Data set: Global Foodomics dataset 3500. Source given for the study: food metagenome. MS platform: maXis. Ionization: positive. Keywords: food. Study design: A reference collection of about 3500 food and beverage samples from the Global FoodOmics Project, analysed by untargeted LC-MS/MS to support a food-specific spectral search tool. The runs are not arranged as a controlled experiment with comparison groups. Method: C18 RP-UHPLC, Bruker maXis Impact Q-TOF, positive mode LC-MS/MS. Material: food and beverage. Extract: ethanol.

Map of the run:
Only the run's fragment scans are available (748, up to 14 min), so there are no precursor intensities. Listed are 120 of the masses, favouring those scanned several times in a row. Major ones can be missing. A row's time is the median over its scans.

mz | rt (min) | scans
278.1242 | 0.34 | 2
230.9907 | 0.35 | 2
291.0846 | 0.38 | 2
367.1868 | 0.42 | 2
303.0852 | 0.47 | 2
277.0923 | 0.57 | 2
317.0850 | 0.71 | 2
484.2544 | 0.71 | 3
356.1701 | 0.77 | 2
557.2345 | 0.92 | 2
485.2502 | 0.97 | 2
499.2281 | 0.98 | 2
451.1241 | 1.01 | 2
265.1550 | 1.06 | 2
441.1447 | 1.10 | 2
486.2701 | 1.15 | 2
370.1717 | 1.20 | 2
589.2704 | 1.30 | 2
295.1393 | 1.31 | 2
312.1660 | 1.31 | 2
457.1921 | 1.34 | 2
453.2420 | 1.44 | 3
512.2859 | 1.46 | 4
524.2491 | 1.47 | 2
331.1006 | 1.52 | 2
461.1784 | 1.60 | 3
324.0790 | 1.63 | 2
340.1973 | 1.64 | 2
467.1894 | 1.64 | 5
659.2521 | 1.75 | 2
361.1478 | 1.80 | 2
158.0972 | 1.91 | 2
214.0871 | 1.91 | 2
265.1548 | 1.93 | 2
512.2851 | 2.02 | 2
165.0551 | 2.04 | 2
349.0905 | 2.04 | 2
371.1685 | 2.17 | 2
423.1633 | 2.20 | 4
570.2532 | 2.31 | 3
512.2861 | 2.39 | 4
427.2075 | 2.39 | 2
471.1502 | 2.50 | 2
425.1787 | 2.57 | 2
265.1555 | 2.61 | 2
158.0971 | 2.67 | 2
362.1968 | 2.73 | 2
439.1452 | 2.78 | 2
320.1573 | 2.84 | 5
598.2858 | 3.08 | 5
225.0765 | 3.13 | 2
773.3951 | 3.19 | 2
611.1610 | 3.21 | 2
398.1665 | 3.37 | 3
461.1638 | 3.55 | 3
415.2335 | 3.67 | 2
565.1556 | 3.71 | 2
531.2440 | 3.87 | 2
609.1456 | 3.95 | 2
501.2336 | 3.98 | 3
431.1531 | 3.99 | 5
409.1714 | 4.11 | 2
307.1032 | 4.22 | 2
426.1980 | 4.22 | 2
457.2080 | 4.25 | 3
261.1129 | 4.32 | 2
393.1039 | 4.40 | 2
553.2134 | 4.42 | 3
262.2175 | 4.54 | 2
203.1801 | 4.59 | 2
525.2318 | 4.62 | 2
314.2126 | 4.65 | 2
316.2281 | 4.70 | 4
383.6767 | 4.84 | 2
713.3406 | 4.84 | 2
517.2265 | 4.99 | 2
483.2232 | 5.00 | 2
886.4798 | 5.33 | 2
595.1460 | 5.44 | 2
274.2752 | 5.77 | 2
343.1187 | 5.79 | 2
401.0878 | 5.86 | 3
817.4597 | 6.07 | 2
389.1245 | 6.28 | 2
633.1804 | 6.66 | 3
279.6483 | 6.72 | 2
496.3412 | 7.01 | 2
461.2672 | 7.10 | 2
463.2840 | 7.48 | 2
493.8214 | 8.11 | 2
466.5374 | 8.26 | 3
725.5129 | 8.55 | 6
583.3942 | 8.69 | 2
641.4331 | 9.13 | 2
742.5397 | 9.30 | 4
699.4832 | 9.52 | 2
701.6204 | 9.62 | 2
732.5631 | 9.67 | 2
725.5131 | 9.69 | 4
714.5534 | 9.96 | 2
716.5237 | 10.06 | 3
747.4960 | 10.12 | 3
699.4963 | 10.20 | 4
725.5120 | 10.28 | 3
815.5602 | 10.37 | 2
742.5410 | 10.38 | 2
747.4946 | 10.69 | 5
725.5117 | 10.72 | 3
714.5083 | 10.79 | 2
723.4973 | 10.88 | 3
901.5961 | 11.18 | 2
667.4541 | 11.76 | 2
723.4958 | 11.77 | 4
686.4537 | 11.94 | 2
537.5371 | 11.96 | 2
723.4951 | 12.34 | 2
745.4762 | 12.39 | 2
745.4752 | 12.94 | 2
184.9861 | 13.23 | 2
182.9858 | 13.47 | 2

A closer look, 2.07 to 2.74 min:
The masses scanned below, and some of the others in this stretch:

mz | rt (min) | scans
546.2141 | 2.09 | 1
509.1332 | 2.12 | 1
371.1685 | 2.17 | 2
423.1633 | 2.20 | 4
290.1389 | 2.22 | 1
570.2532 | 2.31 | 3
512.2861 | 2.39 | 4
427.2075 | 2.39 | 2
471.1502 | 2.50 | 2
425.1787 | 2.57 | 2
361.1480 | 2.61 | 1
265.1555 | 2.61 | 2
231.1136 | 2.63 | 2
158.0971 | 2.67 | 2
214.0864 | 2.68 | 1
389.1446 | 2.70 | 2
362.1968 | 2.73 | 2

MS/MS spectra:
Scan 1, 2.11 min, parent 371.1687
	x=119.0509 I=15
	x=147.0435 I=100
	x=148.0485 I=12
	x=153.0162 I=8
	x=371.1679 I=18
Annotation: The ion is C16H28NaO8+. A better scan would help confirm this.

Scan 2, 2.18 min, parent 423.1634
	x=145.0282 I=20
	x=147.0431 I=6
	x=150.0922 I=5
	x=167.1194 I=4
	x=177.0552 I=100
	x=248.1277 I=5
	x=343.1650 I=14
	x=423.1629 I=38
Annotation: No confident formula. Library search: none.

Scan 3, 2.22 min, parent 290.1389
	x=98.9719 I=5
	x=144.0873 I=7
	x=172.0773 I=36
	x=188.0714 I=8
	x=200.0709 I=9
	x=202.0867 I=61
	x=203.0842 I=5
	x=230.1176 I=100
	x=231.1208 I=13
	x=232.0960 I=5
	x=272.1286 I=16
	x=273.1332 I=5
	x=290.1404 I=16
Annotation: C16H20NO4+; most likely C16H19NO4 as [M+H]+. No structure assigned. Estimated probability 0.95. Likely class: Quinolines and derivatives.
Annotated peaks:
  172.0773 C11H10NO+
  188.0714 C11H10NO2+
  200.0709 C12H10NO2+ loss of C4H10O2
  202.0867 C12H12NO2+ loss of C4H8O2
  230.1176 C14H16NO2+ loss of C2H4O2
  272.1286 C16H18NO3+ loss of H2O
  290.1404 precursor

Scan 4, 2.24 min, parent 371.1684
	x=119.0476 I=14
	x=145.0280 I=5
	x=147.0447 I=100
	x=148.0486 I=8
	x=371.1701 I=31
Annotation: Ion formula probably C16H28NaO8+. A better scan would help confirm this. Estimated probability 0.88.
Annotated peaks:
  119.0476 C6H8NaO+
  145.0280 C9H5O2+
  147.0447 C9H7O2+
  371.1701 precursor

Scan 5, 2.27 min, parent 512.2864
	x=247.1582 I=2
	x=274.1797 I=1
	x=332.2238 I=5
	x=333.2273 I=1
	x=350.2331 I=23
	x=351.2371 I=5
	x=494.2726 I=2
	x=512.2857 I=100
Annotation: C26H42NO9+; most likely C26H41NO9 as [M+H]+. No structure assigned. Estimated probability 0.80.
Annotated peaks:
  274.1797 C17H24NO2+
  332.2238 C20H30NO3+
  350.2331 C20H32NO4+
  512.2857 precursor

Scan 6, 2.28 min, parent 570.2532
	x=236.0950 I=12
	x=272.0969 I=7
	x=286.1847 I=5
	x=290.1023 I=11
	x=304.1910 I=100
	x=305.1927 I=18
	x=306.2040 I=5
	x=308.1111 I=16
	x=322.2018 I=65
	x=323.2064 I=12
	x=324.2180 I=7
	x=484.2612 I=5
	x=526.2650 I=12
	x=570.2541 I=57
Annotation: Ion formula probably C27H40NO12+. Estimated probability 0.67.
Annotated peaks:
  290.1023 C15H16NO5+
  304.1910 C18H26NO3+
  322.2018 C18H28NO4+
  324.2180 C18H30NO4+
  526.2650 C26H40NO10+ loss of CO2
  570.2541 precursor

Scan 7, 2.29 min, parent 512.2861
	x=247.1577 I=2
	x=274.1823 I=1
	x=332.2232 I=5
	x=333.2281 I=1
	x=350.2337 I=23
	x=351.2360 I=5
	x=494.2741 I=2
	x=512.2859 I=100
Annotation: C26H42NO9+; most likely C26H41NO9 as [M+H]+. No structure assigned. Estimated probability 0.80.
Annotated peaks:
  274.1823 C17H24NO2+
  332.2232 C20H30NO3+
  350.2337 C20H32NO4+
  494.2741 C26H40NO8+ loss of H2O
  512.2859 precursor

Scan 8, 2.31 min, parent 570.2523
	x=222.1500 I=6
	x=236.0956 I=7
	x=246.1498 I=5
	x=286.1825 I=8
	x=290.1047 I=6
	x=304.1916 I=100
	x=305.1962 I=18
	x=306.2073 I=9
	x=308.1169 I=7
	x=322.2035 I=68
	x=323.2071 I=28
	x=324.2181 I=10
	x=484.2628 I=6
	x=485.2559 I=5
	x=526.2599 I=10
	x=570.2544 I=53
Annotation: Ion formula probably C27H40NO12+. Estimated probability 0.67.
Annotated peaks:
  222.1500 C13H20NO2+
  246.1498 C15H20NO2+
  286.1825 C18H24NO2+
  290.1047 C15H16NO5+
  304.1916 C18H26NO3+
  306.2073 C18H28NO3+
  322.2035 C18H28NO4+
  324.2181 C18H30NO4+
  570.2544 precursor

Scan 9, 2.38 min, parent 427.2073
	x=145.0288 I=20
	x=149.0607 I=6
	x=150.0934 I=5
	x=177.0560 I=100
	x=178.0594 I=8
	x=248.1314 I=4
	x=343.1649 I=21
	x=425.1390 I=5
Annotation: C20H31N2O8+; most likely C20H30N2O8 as [M+H]+. No structure assigned. Estimated probability 0.95. Likely class: Cinnamic acids and derivatives.
Annotated peaks:
  145.0288 C9H5O2+
  149.0607 C9H9O2+
  177.0560 C10H9O3+
  343.1649 C19H23N2O4+
Structure candidates for C20H30N2O8 [M+H]+, most likely first:
  COc1cc(C=CC(=O)NCCCCNCC(=O)C(O)C(O)C(O)CO)ccc1O (in silico): 21%
  none of these: 79%

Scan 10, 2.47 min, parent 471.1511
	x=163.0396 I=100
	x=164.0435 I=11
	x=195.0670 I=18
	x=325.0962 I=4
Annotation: C21H27O12+; most likely C21H26O12 as [M+H]+. No structure assigned. A better scan would help confirm this. Estimated probability 0.91.
Annotated peaks:
  163.0396 C9H7O3+
  195.0670 C10H11O4+
Structure candidates for C21H26O12 [M+H]+, most likely first:
  CC1OC(OCC2OC(Oc3ccc4ccc(=O)oc4c3)C(O)C(O)C2O)C(O)C(O)C1O: 39%
  CC1OC(OC2C(Oc3ccc4ccc(=O)oc4c3)OC(CO)C(O)C2O)C(O)C(O)C1O: 5%
  none of these: 56%

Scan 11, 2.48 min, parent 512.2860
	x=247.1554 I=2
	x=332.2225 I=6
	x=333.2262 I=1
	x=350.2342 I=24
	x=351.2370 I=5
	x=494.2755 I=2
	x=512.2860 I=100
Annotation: C26H42NO9+; most likely C26H41NO9 as [M+H]+. No structure assigned. Estimated probability 0.80.
Annotated peaks:
  247.1554 C12H23O5+
  332.2225 C20H30NO3+
  350.2342 C20H32NO4+
  494.2755 C26H40NO8+ loss of H2O
  512.2860 precursor

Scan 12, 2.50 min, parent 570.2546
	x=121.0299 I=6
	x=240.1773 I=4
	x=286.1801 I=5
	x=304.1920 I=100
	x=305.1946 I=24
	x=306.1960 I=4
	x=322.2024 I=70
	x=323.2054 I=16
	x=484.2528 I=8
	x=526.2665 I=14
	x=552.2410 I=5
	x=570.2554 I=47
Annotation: Ion formula probably C27H40NO12+. Estimated probability 0.67.
Annotated peaks:
  286.1801 C18H24NO2+
  304.1920 C18H26NO3+
  322.2024 C18H28NO4+
  526.2665 C26H40NO10+ loss of CO2
  570.2554 precursor

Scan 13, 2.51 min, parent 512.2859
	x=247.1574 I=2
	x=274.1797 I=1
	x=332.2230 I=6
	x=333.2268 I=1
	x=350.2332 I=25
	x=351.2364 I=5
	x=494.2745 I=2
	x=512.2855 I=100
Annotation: C26H42NO9+; most likely C26H41NO9 as [M+H]+. No structure assigned. Estimated probability 0.80.
Annotated peaks:
  274.1797 C17H24NO2+
  332.2230 C20H30NO3+
  350.2332 C20H32NO4+
  494.2745 C26H40NO8+ loss of H2O
  512.2855 precursor

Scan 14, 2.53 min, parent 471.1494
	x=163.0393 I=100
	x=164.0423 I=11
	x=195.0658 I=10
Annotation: C21H27O12+; most likely C21H26O12 as [M+H]+. No structure assigned. Estimated probability 0.95.
Annotated peaks:
  163.0393 C9H7O3+
  195.0658 C10H11O4+
Structure candidates for C21H26O12 [M+H]+, most likely first:
  CC1OC(OCC2OC(Oc3ccc4ccc(=O)oc4c3)C(O)C(O)C2O)C(O)C(O)C1O: 43%
  CC1OC(OC2C(Oc3ccc4ccc(=O)oc4c3)OC(CO)C(O)C2O)C(O)C(O)C1O: 6%
  none of these: 51%

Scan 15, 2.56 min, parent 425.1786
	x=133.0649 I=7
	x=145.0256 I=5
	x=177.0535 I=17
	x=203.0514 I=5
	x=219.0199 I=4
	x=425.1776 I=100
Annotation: No confident formula. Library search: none.

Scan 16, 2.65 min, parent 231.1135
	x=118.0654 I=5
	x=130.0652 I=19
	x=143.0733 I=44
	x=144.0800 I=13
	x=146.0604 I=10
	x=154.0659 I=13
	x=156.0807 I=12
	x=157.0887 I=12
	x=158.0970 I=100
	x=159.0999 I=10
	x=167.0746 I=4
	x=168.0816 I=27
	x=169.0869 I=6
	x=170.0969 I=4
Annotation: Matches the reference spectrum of Tetrahydroharman-3-carboxylic acid. Formula C13H14N2O2, ion [M+H]+, structure CC1NC(C(=O)O)Cc2c1[nH]c1ccccc21.
Annotated peaks:
  118.0654 C8H8N+
  130.0652 C9H8N+ indolylmethyl (quinolinium)
  143.0733 C10H9N+•
  146.0604 C9H8NO+ loss of C4H7NO
  154.0659 C11H8N+ loss of C2H7NO2
  156.0807 C11H10N+ loss of C2H5NO2
  157.0887 C11H11N+•
  158.0970 C11H12N+ loss of C2H3NO2
  168.0816 C12H10N+ loss of CH5NO2
  170.0969 C12H12N+ loss of CH3NO2

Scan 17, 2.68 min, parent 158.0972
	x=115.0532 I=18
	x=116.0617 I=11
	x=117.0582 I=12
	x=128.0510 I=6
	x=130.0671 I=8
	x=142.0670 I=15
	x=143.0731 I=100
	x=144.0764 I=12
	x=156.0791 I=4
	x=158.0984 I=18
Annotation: The ion is C11H12N+. Possibly formed in the source. Estimated probability 0.98.
Annotated peaks:
  116.0617 C9H8+•
  117.0582 C8H7N+•
  143.0731 C10H9N+•
  158.0984 precursor

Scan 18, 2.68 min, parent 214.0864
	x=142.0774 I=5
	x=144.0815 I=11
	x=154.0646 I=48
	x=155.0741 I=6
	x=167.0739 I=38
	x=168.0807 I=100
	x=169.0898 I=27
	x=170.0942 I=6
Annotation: Appears at about the same time as scan 16, and the two masses fit one molecule, C13H14N2O2, as [M+H]+ there and [M+H-NH3]+ here. That would make the ion C13H12NO2+.
Annotated peaks:
  144.0815 C10H10N+ loss of C3H2O2
  167.0739 C12H9N+•
  168.0807 C12H10N+ loss of CH2O2
  169.0898 C12H11N+•

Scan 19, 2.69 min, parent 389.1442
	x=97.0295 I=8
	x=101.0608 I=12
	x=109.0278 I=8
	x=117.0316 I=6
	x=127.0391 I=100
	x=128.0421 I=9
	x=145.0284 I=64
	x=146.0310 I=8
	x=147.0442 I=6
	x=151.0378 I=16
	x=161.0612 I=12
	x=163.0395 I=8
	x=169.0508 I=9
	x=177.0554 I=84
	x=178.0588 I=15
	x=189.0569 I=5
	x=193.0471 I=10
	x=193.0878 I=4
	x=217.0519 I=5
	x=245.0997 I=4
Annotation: C15H26NaO10+; most likely C15H26O10 as [M+Na]+. No structure assigned. A better scan would help confirm this. Estimated probability 0.77.
Annotated peaks:
  97.0295 C5H5O2+
  101.0608 C5H9O2+
  117.0316 C6H6NaO+
  127.0391 C6H7O3+
  145.0284 C9H5O2+
  147.0442 C9H7O2+
  151.0378 C6H8NaO3+
  161.0612 C10H9O2+
  163.0395 C9H7O3+
  169.0508 C8H9O4+
  177.0554 C10H9O3+
  193.0471 C8H10NaO4+
  245.0997 C9H18NaO6+

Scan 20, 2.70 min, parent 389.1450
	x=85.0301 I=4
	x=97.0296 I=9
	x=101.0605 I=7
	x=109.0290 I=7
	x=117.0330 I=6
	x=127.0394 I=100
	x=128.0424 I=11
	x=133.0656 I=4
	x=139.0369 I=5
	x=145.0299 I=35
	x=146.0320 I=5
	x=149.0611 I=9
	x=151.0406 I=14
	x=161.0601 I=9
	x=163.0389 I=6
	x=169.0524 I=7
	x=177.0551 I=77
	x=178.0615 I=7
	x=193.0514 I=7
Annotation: C15H26NaO10+; most likely C15H26O10 as [M+Na]+. No structure assigned. A better scan would help confirm this. Estimated probability 0.71.
Annotated peaks:
  97.0296 C5H5O2+
  101.0605 C5H9O2+
  109.0290 C6H5O2+
  117.0330 C8H5O+
  127.0394 C6H7O3+
  133.0656 C9H9O+
  139.0369 C5H8NaO3+
  145.0299 C9H5O2+
  149.0611 C9H9O2+
  161.0601 C10H9O2+
  163.0389 C9H7O3+
  177.0551 C10H9O3+

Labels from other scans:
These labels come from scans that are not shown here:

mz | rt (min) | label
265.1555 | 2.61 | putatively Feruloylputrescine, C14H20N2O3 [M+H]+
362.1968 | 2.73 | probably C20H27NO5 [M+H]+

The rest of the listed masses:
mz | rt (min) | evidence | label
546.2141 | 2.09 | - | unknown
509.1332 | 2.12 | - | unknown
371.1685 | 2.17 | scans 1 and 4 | probably C16H28NaO8+
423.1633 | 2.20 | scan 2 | unknown
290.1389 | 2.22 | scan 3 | probably C16H19NO4 [M+H]+
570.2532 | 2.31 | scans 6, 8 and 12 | tentatively C27H40NO12+
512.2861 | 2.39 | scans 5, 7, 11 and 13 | probably C26H41NO9 [M+H]+
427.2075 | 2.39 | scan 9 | probably C20H30N2O8 [M+H]+
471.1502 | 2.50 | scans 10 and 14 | probably C21H26O12 [M+H]+
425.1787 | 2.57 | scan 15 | unknown
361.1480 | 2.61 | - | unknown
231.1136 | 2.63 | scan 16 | putatively Tetrahydroharman-3-carboxylic acid, C13H14N2O2 [M+H]+
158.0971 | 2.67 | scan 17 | probably C11H12N+
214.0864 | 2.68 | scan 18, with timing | probably [M+H-NH3]+ of the molecule that gives 231.1136 (putatively Tetrahydroharman-3-carboxylic acid)
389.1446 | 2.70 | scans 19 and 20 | probably C15H26O10 [M+Na]+

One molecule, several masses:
- At 2.63 min, 2 masses probably come from one molecule, putatively Tetrahydroharman-3-carboxylic acid (C13H14N2O2): 231.1136 [M+H]+ and 214.0864 [M+H-NH3]+.